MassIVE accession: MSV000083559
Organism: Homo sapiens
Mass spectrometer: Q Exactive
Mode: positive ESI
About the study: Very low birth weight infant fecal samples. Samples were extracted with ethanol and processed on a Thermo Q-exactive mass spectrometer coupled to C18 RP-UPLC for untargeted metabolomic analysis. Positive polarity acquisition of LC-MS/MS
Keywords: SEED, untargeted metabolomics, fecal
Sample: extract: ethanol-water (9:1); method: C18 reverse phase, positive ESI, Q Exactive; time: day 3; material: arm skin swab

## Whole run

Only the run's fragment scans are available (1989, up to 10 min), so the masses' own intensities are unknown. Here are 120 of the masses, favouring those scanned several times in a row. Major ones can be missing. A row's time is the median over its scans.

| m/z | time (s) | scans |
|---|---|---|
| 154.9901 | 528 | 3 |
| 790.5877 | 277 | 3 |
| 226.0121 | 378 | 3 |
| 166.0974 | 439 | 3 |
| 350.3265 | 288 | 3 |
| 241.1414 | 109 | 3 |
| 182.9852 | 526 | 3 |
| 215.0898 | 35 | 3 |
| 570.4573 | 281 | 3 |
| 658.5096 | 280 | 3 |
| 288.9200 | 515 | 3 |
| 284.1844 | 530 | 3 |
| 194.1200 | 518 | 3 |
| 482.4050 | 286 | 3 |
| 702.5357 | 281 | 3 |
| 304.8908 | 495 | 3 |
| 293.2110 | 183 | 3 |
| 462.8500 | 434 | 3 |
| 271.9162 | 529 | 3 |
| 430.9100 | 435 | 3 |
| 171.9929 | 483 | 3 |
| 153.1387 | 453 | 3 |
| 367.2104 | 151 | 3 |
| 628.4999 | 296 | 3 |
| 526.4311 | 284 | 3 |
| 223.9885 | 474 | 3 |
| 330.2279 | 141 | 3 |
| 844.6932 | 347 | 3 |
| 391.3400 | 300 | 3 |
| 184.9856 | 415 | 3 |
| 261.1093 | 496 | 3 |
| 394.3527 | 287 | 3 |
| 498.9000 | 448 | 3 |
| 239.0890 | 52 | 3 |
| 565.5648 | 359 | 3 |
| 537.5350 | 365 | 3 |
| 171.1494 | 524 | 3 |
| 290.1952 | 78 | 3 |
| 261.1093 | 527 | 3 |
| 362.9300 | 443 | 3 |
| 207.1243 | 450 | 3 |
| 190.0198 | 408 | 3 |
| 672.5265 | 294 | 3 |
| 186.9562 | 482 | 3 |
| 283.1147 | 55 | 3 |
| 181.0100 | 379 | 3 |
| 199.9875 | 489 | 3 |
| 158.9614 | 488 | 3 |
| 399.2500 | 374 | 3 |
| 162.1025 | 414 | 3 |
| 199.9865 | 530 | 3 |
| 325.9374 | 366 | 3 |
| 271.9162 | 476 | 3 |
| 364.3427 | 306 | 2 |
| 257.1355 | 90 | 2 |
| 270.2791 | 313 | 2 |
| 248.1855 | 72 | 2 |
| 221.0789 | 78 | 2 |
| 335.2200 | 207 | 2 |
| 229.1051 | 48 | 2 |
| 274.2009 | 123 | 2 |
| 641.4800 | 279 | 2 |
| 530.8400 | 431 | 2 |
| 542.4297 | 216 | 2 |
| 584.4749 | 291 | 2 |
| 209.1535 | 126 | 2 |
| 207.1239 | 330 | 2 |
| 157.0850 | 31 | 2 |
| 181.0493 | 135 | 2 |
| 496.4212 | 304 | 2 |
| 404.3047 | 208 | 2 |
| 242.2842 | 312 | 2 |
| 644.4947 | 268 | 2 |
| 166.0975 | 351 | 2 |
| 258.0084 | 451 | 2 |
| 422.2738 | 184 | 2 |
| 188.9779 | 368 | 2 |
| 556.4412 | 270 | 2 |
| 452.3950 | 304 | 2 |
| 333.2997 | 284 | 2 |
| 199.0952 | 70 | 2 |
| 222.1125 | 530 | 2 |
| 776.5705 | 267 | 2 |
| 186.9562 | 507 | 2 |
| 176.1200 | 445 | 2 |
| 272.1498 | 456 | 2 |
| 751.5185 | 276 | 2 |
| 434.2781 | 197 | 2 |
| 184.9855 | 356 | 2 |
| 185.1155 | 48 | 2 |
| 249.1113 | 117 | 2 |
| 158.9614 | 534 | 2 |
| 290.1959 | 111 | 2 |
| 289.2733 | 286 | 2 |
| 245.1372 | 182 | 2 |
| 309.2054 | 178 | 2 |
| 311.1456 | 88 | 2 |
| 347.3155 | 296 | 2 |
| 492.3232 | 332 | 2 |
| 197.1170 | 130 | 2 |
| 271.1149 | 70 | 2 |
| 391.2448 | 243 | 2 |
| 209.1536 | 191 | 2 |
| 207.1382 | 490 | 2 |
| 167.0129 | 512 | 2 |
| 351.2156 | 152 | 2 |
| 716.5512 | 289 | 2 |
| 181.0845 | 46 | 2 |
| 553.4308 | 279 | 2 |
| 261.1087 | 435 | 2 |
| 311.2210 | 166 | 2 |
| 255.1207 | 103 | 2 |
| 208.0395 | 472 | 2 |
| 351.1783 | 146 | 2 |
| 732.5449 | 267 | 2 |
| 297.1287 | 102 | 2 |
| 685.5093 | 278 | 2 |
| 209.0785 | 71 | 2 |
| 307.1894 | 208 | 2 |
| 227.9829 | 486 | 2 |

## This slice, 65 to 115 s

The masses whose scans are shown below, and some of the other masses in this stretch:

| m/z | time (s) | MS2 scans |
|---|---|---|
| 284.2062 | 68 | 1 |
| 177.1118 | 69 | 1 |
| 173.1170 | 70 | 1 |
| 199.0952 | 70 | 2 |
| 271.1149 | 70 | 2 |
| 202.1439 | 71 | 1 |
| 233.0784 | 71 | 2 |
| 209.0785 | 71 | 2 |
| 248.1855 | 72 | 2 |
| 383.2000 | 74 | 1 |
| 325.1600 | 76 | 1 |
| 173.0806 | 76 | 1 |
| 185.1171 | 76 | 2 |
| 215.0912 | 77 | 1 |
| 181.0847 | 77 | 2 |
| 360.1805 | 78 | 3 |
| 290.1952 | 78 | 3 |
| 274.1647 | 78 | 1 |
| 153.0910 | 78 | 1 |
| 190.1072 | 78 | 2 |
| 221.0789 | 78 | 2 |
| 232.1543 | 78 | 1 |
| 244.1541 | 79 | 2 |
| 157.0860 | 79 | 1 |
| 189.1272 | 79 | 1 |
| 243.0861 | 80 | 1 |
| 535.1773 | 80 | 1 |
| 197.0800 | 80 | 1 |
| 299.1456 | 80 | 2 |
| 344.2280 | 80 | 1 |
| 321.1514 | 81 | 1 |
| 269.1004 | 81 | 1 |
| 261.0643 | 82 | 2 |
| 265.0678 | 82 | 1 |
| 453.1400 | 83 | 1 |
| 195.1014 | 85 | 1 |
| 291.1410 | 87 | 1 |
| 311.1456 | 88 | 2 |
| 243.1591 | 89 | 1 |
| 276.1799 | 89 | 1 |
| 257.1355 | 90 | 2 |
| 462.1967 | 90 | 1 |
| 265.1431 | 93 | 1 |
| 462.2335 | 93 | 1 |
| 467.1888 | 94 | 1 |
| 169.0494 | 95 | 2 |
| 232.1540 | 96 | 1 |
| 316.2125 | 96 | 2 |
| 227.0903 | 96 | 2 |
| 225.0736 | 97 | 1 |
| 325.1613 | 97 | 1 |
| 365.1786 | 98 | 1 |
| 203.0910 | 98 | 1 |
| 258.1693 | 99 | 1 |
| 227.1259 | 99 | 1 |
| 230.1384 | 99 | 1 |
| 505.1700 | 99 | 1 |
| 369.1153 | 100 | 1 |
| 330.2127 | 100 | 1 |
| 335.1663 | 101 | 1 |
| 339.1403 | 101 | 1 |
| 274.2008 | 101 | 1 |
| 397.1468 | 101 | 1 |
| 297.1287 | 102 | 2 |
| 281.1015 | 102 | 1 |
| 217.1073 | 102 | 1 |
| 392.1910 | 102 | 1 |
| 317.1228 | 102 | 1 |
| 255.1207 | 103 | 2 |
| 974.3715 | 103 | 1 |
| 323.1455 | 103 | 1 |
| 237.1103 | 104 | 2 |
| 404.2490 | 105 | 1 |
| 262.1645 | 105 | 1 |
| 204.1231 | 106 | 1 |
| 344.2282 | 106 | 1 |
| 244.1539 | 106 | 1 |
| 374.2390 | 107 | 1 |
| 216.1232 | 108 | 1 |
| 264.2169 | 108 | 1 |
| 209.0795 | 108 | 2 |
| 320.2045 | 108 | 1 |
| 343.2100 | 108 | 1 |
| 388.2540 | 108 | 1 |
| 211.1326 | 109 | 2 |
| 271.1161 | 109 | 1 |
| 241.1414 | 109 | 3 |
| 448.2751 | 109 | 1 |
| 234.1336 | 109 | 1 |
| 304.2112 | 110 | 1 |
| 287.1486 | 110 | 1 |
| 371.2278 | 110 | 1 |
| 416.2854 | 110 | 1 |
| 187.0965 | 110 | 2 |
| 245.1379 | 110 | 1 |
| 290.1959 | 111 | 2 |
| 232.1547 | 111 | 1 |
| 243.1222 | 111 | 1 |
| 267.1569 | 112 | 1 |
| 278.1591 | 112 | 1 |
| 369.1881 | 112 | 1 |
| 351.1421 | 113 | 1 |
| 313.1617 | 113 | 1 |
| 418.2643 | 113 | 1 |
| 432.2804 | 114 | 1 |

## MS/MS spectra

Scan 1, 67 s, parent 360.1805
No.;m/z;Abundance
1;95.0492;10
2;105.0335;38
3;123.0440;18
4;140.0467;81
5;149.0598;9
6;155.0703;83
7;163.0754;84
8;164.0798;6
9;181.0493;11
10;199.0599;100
Tentative composition C20H26NO5+. (p = 0.81).
Peaks:
  199.0599 C9H11O5+
  181.0493 C9H9O4+
  163.0754 C10H11O2+
  155.0703 C8H11O3+
  149.0598 C9H9O2+
  140.0467 C7H8O3+•
  123.0440 C7H7O2+
  105.0335 C7H5O+
  95.0492 C6H7O+

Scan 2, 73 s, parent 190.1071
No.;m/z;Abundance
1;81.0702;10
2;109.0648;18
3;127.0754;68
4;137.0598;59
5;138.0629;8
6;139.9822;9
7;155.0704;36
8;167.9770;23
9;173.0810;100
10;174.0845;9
Ion formula C8H16NO4+; adduct and structure open. (p = 1.00).
Peaks:
  173.0810 C8H13O4+
  155.0704 C8H11O3+
  137.0598 C8H9O2+
  127.0754 C7H11O2+
  109.0648 C7H9O+
  81.0702 C6H9+

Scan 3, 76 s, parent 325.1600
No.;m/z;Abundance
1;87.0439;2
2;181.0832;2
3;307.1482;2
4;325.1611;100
C15H26NaO6+; most likely C15H26O6 as [M+Na]+. No structure assigned. (p = 0.97).
Peaks:
  325.1611 precursor
  181.0832 C8H14NaO3+
  87.0439 C4H7O2+

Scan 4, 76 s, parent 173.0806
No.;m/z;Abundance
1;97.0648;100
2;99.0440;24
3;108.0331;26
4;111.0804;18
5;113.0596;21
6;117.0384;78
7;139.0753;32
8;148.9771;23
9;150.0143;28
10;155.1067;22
Ion formula C8H13O4+; adduct and structure open. (p = 0.99).
Peaks:
  113.0596 C6H9O2+
  111.0804 C7H11O+
  99.0440 C5H7O2+
  97.0648 C6H9O+

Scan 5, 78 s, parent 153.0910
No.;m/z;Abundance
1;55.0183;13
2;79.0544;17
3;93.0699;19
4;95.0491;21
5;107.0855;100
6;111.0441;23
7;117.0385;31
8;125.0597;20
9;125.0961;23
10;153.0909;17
Ion formula C9H13O2+; adduct and structure open. (p = 1.00).
Peaks:
  153.0909 precursor
  125.0961 C8H13O+
  125.0597 C7H9O2+
  111.0441 C6H7O2+
  107.0855 C8H11+
  95.0491 C6H7O+
  93.0699 C7H9+
  79.0544 C6H7+
  55.0183 C3H3O+

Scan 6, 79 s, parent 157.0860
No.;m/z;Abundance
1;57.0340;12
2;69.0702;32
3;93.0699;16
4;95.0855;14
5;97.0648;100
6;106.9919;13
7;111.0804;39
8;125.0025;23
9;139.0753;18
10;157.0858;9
Ion formula C8H13O3+; adduct and structure open. (p = 1.00).
Peaks:
  157.0858 precursor
  139.0753 C8H11O2+
  111.0804 C7H11O+
  97.0648 C6H9O+
  95.0855 C7H11+
  93.0699 C7H9+
  69.0702 C5H9+
  57.0340 C3H5O+

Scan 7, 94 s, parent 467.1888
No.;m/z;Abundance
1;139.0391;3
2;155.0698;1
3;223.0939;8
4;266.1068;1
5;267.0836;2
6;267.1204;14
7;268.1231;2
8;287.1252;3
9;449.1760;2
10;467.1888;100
Tentative composition C21H32NaO10+. (p = 0.73).
Peaks:
  467.1888 precursor
  449.1760 C21H30NaO9+
  287.1252 C15H20NaO4+
  267.1204 C12H20NaO5+
  267.0836 C11H16NaO6+
  223.0939 C10H16NaO4+
  155.0698 C8H11O3+
  139.0391 C7H7O3+

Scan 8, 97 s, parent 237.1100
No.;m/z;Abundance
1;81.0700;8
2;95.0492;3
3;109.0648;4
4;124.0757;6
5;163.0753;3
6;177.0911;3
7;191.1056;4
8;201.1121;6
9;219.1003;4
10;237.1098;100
C11H18NaO4+; most likely C11H18O4 as [M+Na]+. No structure assigned. This scan alone may not settle the call. (p = 0.80).
Peaks:
  237.1098 precursor
  219.1003 C11H16NaO3+
  201.1121 C10H17O4+
  177.0911 C11H13O2+
  163.0753 C10H11O2+
  109.0648 C7H9O+
  95.0492 C6H7O+
  81.0700 C6H9+

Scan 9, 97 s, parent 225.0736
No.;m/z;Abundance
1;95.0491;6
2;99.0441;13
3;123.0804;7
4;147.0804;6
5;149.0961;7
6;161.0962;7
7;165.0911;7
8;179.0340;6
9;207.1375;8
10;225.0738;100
C9H14NaO5+; most likely C9H14O5 as [M+Na]+. No structure assigned. This scan alone may not settle the call. (p = 0.72).
Peaks:
  225.0738 precursor
  123.0804 C8H11O+
  99.0441 C5H7O2+
  95.0491 C6H7O+

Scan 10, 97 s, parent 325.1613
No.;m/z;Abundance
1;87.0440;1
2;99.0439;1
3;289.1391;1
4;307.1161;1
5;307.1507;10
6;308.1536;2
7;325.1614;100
C15H26NaO6+; most likely C15H26O6 as [M+Na]+. No structure assigned. (p = 0.86).
Peaks:
  325.1614 precursor
  307.1507 C15H24NaO5+
  99.0439 C5H7O2+
  87.0440 C4H7O2+

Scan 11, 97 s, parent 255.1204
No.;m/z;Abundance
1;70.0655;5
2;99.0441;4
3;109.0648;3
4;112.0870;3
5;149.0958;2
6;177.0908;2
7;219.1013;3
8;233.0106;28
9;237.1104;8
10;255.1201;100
Neutral losses: H2O to 237.1104. Small ions: 99.0441 C5H7O2+, 70.0655 C4H8N+. Possible markers: 70.0655 (proline immonium). No confident formula. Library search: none.

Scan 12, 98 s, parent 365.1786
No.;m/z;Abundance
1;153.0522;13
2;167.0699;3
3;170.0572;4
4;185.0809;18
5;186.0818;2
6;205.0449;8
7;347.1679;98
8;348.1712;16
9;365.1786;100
Tentative composition C16H29O9+. Another ion of the same compound would help confirm this.

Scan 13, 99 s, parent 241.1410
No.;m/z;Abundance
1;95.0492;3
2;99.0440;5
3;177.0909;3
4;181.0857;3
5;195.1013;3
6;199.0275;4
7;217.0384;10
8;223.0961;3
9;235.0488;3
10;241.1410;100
Ion formula C11H22NaO4+; adduct and structure open. Another ion of the same compound would help confirm this.

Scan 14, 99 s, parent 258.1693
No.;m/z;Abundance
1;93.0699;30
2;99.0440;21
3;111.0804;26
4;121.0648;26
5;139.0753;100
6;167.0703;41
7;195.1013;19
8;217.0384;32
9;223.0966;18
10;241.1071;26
C13H24NO4+; most likely C13H20O4 as [M+NH4]+. No structure assigned. (p = 0.87).
Peaks:
  195.1013 C11H15O3+
  139.0753 C8H11O2+
  121.0648 C8H9O+
  111.0804 C7H11O+
  99.0440 C5H7O2+
  93.0699 C7H9+

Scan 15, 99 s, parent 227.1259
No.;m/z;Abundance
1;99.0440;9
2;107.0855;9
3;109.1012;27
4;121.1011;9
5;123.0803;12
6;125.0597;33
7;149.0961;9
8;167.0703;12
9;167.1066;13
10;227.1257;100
Small ions: 149.0961 C10H13O+, 125.0597 C7H9O2+, 121.1011 C9H13+, 109.1012 C8H13+, 107.0855 C8H11+, 99.0440 C5H7O2+. No confident formula. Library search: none.

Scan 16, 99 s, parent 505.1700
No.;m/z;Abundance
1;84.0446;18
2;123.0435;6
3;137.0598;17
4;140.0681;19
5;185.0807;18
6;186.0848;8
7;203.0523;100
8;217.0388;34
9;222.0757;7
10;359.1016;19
Tentatively Hovetrichoside A, COc1cc(C(CO)C(OC2OC(CO)C(O)C(O)C2O)c2ccc(O)c(OC)c2)ccc1O or a related isomer (C23H30O11, [M+Na]+). This scan alone may not settle the call. (p = 0.64).
Peaks:
  203.0523 C6H12NaO6+
  185.0807 C9H13O4+
  137.0598 C8H9O2+
  123.0435 C7H7O2+

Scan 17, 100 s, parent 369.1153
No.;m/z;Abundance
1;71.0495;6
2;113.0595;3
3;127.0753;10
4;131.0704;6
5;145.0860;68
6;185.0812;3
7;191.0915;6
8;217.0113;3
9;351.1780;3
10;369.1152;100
C15H22NaO9+; most likely C15H22O9 as [M+Na]+. No structure assigned. This scan alone may not settle the call. (p = 0.72).
Peaks:
  369.1152 precursor
  191.0915 C8H15O5+
  185.0812 C9H13O4+
  145.0860 C7H13O3+
  131.0704 C6H11O3+
  127.0753 C7H11O2+
  113.0595 C6H9O2+
  71.0495 C4H7O+

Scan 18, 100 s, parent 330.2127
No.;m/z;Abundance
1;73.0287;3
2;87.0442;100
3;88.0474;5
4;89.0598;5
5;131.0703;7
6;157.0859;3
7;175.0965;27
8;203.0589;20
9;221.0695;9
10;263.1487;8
Tentative composition C13H32NO8+. Another ion of the same compound would help confirm this. (p = 0.75).
Peaks:
  263.1487 C12H23O6+
  175.0965 C8H15O4+
  131.0703 C6H11O3+
  89.0598 C4H9O2+
  87.0442 C4H7O2+

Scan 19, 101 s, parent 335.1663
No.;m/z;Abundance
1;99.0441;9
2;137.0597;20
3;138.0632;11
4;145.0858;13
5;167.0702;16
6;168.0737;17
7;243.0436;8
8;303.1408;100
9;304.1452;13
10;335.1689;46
Tentative composition C13H28NaO8+. (p = 0.51).
Peaks:
  335.1689 precursor
  303.1408 C12H24NaO7+
  167.0702 C9H11O3+
  145.0858 C7H13O3+
  137.0597 C8H9O2+
  99.0441 C5H7O2+

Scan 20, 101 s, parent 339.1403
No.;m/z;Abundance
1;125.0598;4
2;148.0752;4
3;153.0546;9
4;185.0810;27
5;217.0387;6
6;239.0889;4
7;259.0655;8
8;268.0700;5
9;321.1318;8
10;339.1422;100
Tentative composition C15H24NaO7+. This scan alone may not settle the call. (p = 0.77).
Peaks:
  339.1422 precursor
  321.1318 C15H22NaO6+
  239.0889 C10H16NaO5+
  185.0810 C9H13O4+
  153.0546 C8H9O3+
  125.0598 C7H9O2+

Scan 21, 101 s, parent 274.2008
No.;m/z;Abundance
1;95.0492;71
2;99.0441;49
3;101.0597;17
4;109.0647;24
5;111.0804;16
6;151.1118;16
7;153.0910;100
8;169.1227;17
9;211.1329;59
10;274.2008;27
Tentative composition C14H28NO4+. (p = 0.69).
Peaks:
  274.2008 precursor
  211.1329 C12H19O3+
  169.1227 C10H17O2+
  111.0804 C7H11O+
  109.0647 C7H9O+
  101.0597 C5H9O2+
  99.0441 C5H7O2+
  95.0492 C6H7O+

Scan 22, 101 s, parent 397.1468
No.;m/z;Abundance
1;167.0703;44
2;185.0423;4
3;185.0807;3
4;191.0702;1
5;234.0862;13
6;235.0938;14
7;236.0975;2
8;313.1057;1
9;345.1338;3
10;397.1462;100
Tentatively Dihydrosyringin, COc1cc(CCCO)cc(OC)c1OC1OC(CO)C(O)C(O)C1O or a related isomer (C17H26O9, [M+Na]+). (p = 0.51).
Peaks:
  397.1462 precursor
  235.0938 C11H16NaO4+
  234.0862 C11H15NaO4+•
  185.0807 C9H13O4+
  185.0423 C6H10NaO5+
  167.0703 C9H11O3+
Possible structures for C17H26O9 [M+Na]+ (probability):
  Dihydrosyringin, COc1cc(CCCO)cc(OC)c1OC1OC(CO)C(O)C(O)C1O: 0.41
  none of these: 0.59

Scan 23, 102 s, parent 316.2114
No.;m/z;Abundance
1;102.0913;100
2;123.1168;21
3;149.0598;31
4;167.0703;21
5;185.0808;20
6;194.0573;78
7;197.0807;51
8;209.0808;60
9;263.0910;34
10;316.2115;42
Ion formula C16H30NO5+; adduct and structure open. This scan alone may not settle the call. Much of the strong signal is not assigned to this ion.

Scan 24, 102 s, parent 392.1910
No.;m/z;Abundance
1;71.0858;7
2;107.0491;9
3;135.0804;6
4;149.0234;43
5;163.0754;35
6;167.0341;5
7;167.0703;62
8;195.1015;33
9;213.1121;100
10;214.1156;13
Appears at about the same time as scan 22, and the two masses fit one molecule, C17H26O9, as [M+Na]+ there and [M+NH4]+ here. Tentatively Dihydrosyringin, COc1cc(CCCO)cc(OC)c1OC1OC(CO)C(O)C(O)C1O or a related isomer (C17H26O9, [M+NH4]+). (p = 0.62). Class: Organooxygen compounds.
Peaks:
  213.1121 C11H17O4+
  195.1015 C11H15O3+
  167.0703 C9H11O3+
  167.0341 C8H7O4+
  163.0754 C10H11O2+
  149.0234 C8H5O3+
  135.0804 C9H11O+
  107.0491 C7H7O+
  71.0858 C5H11+

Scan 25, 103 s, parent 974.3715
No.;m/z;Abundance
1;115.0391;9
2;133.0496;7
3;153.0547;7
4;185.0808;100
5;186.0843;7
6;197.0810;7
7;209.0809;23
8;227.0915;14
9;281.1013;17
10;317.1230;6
Tentative composition C40H64NO26+. (p = 0.67).
Peaks:
  317.1230 C14H21O8+
  281.1013 C14H17O6+
  227.0915 C11H15O5+
  209.0809 C11H13O4+
  197.0810 C10H13O4+
  185.0808 C9H13O4+
  153.0547 C8H9O3+
  133.0496 C5H9O4+
  115.0391 C5H7O3+

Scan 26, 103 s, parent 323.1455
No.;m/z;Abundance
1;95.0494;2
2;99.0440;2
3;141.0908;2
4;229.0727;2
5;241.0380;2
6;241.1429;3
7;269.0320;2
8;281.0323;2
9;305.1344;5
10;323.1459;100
Tentative composition C15H24NaO6+. This scan alone may not settle the call. (p = 0.79).
Peaks:
  323.1459 precursor
  305.1344 C15H22NaO5+
  241.1429 C13H21O4+
  141.0908 C8H13O2+
  99.0440 C5H7O2+
  95.0494 C6H7O+

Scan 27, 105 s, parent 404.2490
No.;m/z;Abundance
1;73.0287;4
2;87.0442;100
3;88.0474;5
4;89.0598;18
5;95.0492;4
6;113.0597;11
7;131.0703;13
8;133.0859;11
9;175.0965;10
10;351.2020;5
Tentative composition C16H38NO10+. Another ion of the same compound would help confirm this. (p = 0.84).
Peaks:
  351.2020 C16H31O8+
  175.0965 C8H15O4+
  133.0859 C6H13O3+
  131.0703 C6H11O3+
  113.0597 C6H9O2+
  89.0598 C4H9O2+
  87.0442 C4H7O2+
  73.0287 C3H5O2+

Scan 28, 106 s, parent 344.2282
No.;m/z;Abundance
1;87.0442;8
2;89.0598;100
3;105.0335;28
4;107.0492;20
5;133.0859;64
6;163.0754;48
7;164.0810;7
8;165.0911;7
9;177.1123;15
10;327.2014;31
Tentatively heptaethylene glycol, OCCOCCOCCOCCOCCOCCOCCO (C14H30O8, [M+NH4]+). (p = 0.65).
Peaks:
  327.2014 C14H31O8+
  177.1123 C8H17O4+
  165.0911 C10H13O2+
  163.0754 C10H11O2+
  133.0859 C6H13O3+
  107.0492 C7H7O+
  105.0335 C7H5O+
  89.0598 C4H9O2+
  87.0442 C4H7O2+
Possible structures for C14H30O8 [M+NH4]+ (probability):
  heptaethylene glycol, OCCOCCOCCOCCOCCOCCOCCO: 0.65
  none of these: 0.35

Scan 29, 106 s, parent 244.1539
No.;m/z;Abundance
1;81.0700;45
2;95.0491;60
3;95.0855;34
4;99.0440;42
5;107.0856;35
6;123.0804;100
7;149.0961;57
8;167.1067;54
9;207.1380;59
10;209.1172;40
C12H22NO4+; most likely C12H18O4 as [M+NH4]+. No structure assigned. (p = 0.86).
Peaks:
  209.1172 C12H17O3+
  167.1067 C10H15O2+
  149.0961 C10H13O+
  123.0804 C8H11O+
  107.0856 C8H11+
  99.0440 C5H7O2+
  95.0855 C7H11+
  95.0491 C6H7O+
  81.0700 C6H9+

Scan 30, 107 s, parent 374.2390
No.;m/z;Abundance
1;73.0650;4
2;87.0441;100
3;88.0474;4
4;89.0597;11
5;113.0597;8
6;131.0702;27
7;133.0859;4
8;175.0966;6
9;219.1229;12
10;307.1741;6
Tentative composition C15H36NO9+. (p = 0.66).
Peaks:
  307.1741 C14H27O7+
  175.0966 C8H15O4+
  131.0702 C6H11O3+
  113.0597 C6H9O2+
  89.0597 C4H9O2+
  87.0441 C4H7O2+
Possible structures for C15H32O9 [M+NH4]+ (probability):
  COC(O)COCCOCCOCCOCCOCCOCCO: 0.41
  none of these: 0.59

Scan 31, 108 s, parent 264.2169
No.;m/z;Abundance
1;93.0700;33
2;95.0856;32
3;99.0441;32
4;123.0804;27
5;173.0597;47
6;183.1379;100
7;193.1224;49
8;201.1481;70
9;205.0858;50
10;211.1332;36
C13H30NO4+; most likely C13H26O4 as [M+NH4]+. No structure assigned. (p = 0.73).
Peaks:
  201.1481 C11H21O3+
  183.1379 C11H19O2+
  123.0804 C8H11O+
  99.0441 C5H7O2+
  95.0856 C7H11+
  93.0700 C7H9+

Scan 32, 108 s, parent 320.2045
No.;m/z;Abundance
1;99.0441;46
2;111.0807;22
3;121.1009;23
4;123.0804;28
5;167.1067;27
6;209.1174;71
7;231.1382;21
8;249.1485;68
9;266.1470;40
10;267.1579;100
C15H30NO6+; most likely C15H26O6 as [M+NH4]+. No structure assigned. (p = 0.92).
Peaks:
  267.1579 C15H23O4+
  249.1485 C15H21O3+
  231.1382 C15H19O2+
  209.1174 C12H17O3+
  167.1067 C10H15O2+
  123.0804 C8H11O+
  121.1009 C9H13+
  111.0807 C7H11O+
  99.0441 C5H7O2+

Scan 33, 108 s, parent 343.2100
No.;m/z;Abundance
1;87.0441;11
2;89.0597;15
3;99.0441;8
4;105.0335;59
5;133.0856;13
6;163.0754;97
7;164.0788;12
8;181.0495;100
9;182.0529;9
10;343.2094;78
Tentative composition C18H31O6+. This scan alone may not settle the call. (p = 0.73).
Peaks:
  343.2094 precursor
  181.0495 C9H9O4+
  163.0754 C10H11O2+
  133.0856 C6H13O3+
  105.0335 C7H5O+
  99.0441 C5H7O2+
  89.0597 C4H9O2+
  87.0441 C4H7O2+

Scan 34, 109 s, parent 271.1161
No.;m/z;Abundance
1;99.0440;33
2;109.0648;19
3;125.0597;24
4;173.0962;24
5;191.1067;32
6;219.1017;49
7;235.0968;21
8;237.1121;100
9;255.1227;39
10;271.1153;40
Tentative composition C13H19O6+. (p = 0.59).
Peaks:
  271.1153 precursor
  235.0968 C13H15O4+
  191.1067 C12H15O2+
  173.0962 C12H13O+
  125.0597 C7H9O2+
  109.0648 C7H9O+
  99.0440 C5H7O2+

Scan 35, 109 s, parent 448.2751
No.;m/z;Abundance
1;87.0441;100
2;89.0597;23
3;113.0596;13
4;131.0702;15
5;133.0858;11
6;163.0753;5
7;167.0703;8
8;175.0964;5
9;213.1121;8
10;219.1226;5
Tentative composition C18H42NO11+. (p = 0.66).
Peaks:
  219.1226 C10H19O5+
  213.1121 C11H17O4+
  175.0964 C8H15O4+
  167.0703 C9H11O3+
  163.0753 C10H11O2+
  133.0858 C6H13O3+
  131.0702 C6H11O3+
  113.0596 C6H9O2+
  89.0597 C4H9O2+
  87.0441 C4H7O2+

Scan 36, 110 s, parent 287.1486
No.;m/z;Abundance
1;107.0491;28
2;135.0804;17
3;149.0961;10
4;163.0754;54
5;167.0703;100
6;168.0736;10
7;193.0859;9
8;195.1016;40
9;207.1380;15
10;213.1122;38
C14H23O6+; most likely C14H22O6 as [M+H]+. No structure assigned. (p = 0.86).
Peaks:
  213.1122 C11H17O4+
  207.1380 C13H19O2+
  195.1016 C11H15O3+
  193.0859 C11H13O3+
  167.0703 C9H11O3+
  149.0961 C10H13O+
  135.0804 C9H11O+
  107.0491 C7H7O+
Possible structures for C14H22O6 [M+H]+ (probability):
  COc1cc(CCCO)cc(OC)c1OC(CO)CO: 0.14
  none of these: 0.86

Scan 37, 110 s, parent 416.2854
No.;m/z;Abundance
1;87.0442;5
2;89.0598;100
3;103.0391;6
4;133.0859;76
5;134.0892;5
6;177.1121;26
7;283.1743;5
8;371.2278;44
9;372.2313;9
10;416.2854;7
C18H42NO9+; most likely C18H38O9 as [M+NH4]+. No structure assigned. (p = 0.84). Class: Organooxygen compounds.
Peaks:
  416.2854 precursor
  371.2278 C16H35O9+
  283.1743 C12H27O7+
  177.1121 C8H17O4+
  133.0859 C6H13O3+
  103.0391 C4H7O3+
  89.0598 C4H9O2+
  87.0442 C4H7O2+
Possible structures for C18H38O9 [M+NH4]+ (probability):
  3,6,9,12,15,18,21,24-octaoxahexacosan-1-ol, CCOCCOCCOCCOCCOCCOCCOCCOCCO: 0.41
  none of these: 0.59

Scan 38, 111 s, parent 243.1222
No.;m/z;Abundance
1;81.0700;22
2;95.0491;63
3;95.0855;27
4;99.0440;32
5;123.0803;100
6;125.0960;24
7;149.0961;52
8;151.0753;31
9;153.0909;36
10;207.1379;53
C12H19O5+; most likely C12H18O5 as [M+H]+. No structure assigned. (p = 0.87).
Peaks:
  153.0909 C9H13O2+
  151.0753 C9H11O2+
  149.0961 C10H13O+
  125.0960 C8H13O+
  123.0803 C8H11O+
  99.0440 C5H7O2+
  95.0855 C7H11+
  95.0491 C6H7O+
  81.0700 C6H9+

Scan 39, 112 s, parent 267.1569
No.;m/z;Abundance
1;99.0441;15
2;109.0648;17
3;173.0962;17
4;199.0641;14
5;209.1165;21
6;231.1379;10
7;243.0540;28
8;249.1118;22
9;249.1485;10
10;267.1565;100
Comes out with scan 32, and together they fit one molecule, C15H26O6, as [M+NH4]+ there and [M+H-2H2O]+ here. Going by this scan only: Tentative composition C13H24NaO4+. This scan alone may not settle the call.

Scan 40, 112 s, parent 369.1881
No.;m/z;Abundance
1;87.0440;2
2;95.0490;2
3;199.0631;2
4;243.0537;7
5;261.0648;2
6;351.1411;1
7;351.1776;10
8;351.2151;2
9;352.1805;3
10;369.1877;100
Tentative composition C17H30NaO7+.

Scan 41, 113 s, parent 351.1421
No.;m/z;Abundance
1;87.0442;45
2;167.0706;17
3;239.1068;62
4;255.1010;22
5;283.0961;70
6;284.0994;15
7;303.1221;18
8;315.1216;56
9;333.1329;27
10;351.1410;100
Neutral losses: H2O to 333.1329, 2 H2O to 315.1216. Formula candidates: C18H23O7+ 0.76. The first would be C18H22O7 as [M+H]+. Assuming C18H23O7+: fragment formulas: 333.1329 C18H21O6+, 315.1216 C18H19O5+, 303.1221 C17H19O5+, 283.0961 C17H15O4+, 255.1010 C16H15O3+, 239.1068 C16H15O2+, 167.0706 C9H11O3+, 87.0442 C4H7O2+. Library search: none.

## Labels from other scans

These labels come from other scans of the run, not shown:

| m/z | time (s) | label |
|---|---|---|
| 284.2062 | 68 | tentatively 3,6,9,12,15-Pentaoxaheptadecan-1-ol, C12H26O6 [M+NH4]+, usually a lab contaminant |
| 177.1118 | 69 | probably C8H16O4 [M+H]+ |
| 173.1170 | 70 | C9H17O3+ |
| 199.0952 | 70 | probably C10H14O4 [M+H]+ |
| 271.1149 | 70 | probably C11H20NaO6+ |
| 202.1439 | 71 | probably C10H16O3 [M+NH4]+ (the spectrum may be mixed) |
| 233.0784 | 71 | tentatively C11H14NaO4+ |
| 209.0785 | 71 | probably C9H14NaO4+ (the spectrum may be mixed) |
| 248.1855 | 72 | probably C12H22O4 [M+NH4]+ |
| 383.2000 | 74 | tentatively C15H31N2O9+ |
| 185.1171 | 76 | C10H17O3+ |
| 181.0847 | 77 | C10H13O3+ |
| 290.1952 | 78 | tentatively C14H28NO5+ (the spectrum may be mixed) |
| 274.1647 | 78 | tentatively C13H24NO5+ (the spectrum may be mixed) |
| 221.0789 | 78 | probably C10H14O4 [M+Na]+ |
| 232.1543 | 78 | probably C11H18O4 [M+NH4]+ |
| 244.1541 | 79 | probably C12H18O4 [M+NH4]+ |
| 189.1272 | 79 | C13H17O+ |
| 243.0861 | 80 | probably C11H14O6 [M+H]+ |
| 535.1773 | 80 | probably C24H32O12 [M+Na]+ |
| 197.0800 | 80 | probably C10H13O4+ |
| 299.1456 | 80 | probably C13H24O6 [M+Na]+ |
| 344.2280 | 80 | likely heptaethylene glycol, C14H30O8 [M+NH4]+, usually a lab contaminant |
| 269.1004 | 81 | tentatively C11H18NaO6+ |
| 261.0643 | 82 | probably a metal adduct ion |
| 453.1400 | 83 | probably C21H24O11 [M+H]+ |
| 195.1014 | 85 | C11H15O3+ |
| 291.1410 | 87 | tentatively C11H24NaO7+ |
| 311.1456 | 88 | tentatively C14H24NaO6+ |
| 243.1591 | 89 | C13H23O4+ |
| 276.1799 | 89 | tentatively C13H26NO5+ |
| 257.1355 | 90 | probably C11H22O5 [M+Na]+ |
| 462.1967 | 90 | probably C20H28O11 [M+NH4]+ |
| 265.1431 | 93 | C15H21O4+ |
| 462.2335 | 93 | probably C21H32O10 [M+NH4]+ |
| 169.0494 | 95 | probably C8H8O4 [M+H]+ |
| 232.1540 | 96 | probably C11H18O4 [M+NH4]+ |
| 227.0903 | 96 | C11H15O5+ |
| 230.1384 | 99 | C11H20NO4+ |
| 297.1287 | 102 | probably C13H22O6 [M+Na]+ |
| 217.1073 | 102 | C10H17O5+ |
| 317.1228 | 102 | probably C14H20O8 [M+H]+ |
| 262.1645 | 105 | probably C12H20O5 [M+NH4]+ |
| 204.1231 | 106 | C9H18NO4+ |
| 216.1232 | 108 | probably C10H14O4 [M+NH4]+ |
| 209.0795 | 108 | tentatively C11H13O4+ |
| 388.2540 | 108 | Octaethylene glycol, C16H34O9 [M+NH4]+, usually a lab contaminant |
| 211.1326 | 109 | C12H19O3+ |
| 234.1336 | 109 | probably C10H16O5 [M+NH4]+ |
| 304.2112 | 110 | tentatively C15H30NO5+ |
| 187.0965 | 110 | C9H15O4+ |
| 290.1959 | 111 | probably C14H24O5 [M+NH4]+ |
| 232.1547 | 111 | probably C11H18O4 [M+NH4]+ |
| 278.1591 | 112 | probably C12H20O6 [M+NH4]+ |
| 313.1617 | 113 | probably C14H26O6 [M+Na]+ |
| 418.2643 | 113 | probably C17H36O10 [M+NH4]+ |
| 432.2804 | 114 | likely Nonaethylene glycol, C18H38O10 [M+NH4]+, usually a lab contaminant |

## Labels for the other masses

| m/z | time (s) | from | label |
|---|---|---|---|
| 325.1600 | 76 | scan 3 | probably C15H26O6 [M+Na]+ |
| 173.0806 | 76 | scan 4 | C8H13O4+ |
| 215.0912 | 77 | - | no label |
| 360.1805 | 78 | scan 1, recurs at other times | tentatively C20H26NO5+ (perhaps background, or a peak's tail) |
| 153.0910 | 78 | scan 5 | C9H13O2+ |
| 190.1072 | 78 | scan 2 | C8H16NO4+ |
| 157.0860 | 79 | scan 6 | C8H13O3+ |
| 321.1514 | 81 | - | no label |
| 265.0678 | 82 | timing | probably [M+Na]+ of the molecule that gives 243.0861 (C11H14O6) |
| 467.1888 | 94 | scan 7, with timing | probably [M+Na]+ of the molecule that gives 462.2335 (C21H32O10) |
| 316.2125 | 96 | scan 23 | probably C16H30NO5+ (the spectrum may be mixed) |
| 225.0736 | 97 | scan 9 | probably C9H14O5 [M+Na]+ |
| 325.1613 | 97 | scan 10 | probably C15H26O6 [M+Na]+ |
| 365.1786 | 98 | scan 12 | tentatively C16H29O9+ |
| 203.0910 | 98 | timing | probably [M+H]+ of the molecule that gives 225.0736 (C9H14O5) |
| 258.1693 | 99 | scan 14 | probably C13H20O4 [M+NH4]+ |
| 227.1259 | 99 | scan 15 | no label |
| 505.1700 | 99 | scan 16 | tentatively Hovetrichoside A or an isomer, C23H30O11 [M+Na]+ |
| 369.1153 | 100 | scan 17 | probably C15H22O9 [M+Na]+ |
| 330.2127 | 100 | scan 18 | tentatively C13H32NO8+ |
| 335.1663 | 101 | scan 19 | tentatively C13H28NaO8+ |
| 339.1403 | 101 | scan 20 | tentatively C15H24NaO7+ |
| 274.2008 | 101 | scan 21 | tentatively C14H28NO4+ |
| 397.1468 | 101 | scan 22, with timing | probably [M+Na]+ of the molecule that gives 392.1910 (tentatively Dihydrosyringin or an isomer) |
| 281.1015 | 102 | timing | probably [M+H-2H2O]+ of the molecule that gives 317.1228 (C14H20O8) |
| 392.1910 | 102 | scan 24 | tentatively Dihydrosyringin or an isomer, C17H26O9 [M+NH4]+ |
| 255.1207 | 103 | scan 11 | no label |
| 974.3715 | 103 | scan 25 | tentatively C40H64NO26+ |
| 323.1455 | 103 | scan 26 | tentatively C15H24NaO6+ |
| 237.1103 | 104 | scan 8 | probably C11H18O4 [M+Na]+ |
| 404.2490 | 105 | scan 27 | tentatively C16H38NO10+, in a PEG-type series, so probably a contaminant |
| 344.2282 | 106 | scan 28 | tentatively heptaethylene glycol, C14H30O8 [M+NH4]+, usually a lab contaminant |
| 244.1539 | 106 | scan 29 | probably C12H18O4 [M+NH4]+ |
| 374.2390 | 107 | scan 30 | tentatively C15H36NO9+ |
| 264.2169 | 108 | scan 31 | probably C13H26O4 [M+NH4]+ |
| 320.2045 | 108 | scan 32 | probably C15H26O6 [M+NH4]+ |
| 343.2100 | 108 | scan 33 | tentatively C18H31O6+ |
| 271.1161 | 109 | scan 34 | tentatively C13H19O6+ |
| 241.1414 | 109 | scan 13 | probably C11H22NaO4+ |
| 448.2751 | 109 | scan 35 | tentatively C18H42NO11+, in a PEG-type series, so probably a contaminant |
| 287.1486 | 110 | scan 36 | probably C14H22O6 [M+H]+ |
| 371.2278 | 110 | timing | probably [M+H]+ of the molecule that gives 388.2540 (Octaethylene glycol), usually a lab contaminant |
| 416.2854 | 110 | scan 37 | probably C18H38O9 [M+NH4]+, in a PEG-type series, so probably a contaminant |
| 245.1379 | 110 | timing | probably [M+H]+ of the molecule that gives 262.1645 (C12H20O5) |
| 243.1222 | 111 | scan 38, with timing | probably [M+H-H2O]+ of the molecule that gives 278.1591 (C12H20O6) |
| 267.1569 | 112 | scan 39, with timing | tentatively C13H24NaO4+, though it may just be [M+H-2H2O]+ of the molecule that gives 320.2045 (C15H26O6) |
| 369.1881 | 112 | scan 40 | tentatively C17H30NaO7+ |
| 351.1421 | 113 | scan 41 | no label |

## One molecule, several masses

- At 80 s, 2 masses probably come from one molecule, C11H14O6: 243.0861 [M+H]+ and 265.0678 [M+Na]+.
- At 93 s, 2 masses probably come from one molecule, C21H32O10: 462.2335 [M+NH4]+ and 467.1888 [M+Na]+.
- At 97 s, 2 masses probably come from one molecule, C9H14O5: 225.0736 [M+Na]+ and 203.0910 [M+H]+.
- At 102 s, 2 masses probably come from one molecule, tentatively Dihydrosyringin or an isomer (C17H26O9): 392.1910 [M+NH4]+ and 397.1468 [M+Na]+.
- At 102 s, 2 masses probably come from one molecule, C14H20O8: 317.1228 [M+H]+ and 281.1015 [M+H-2H2O]+.
- At 105 s, 2 masses probably come from one molecule, C12H20O5: 262.1645 [M+NH4]+ and 245.1379 [M+H]+.
- At 108 s, 2 masses probably come from one molecule, Octaethylene glycol (C16H34O9), usually a lab contaminant: 388.2540 [M+NH4]+ and 371.2278 [M+H]+.
- At 112 s, 2 masses probably come from one molecule, C12H20O6: 278.1591 [M+NH4]+ and 243.1222 [M+H-H2O]+.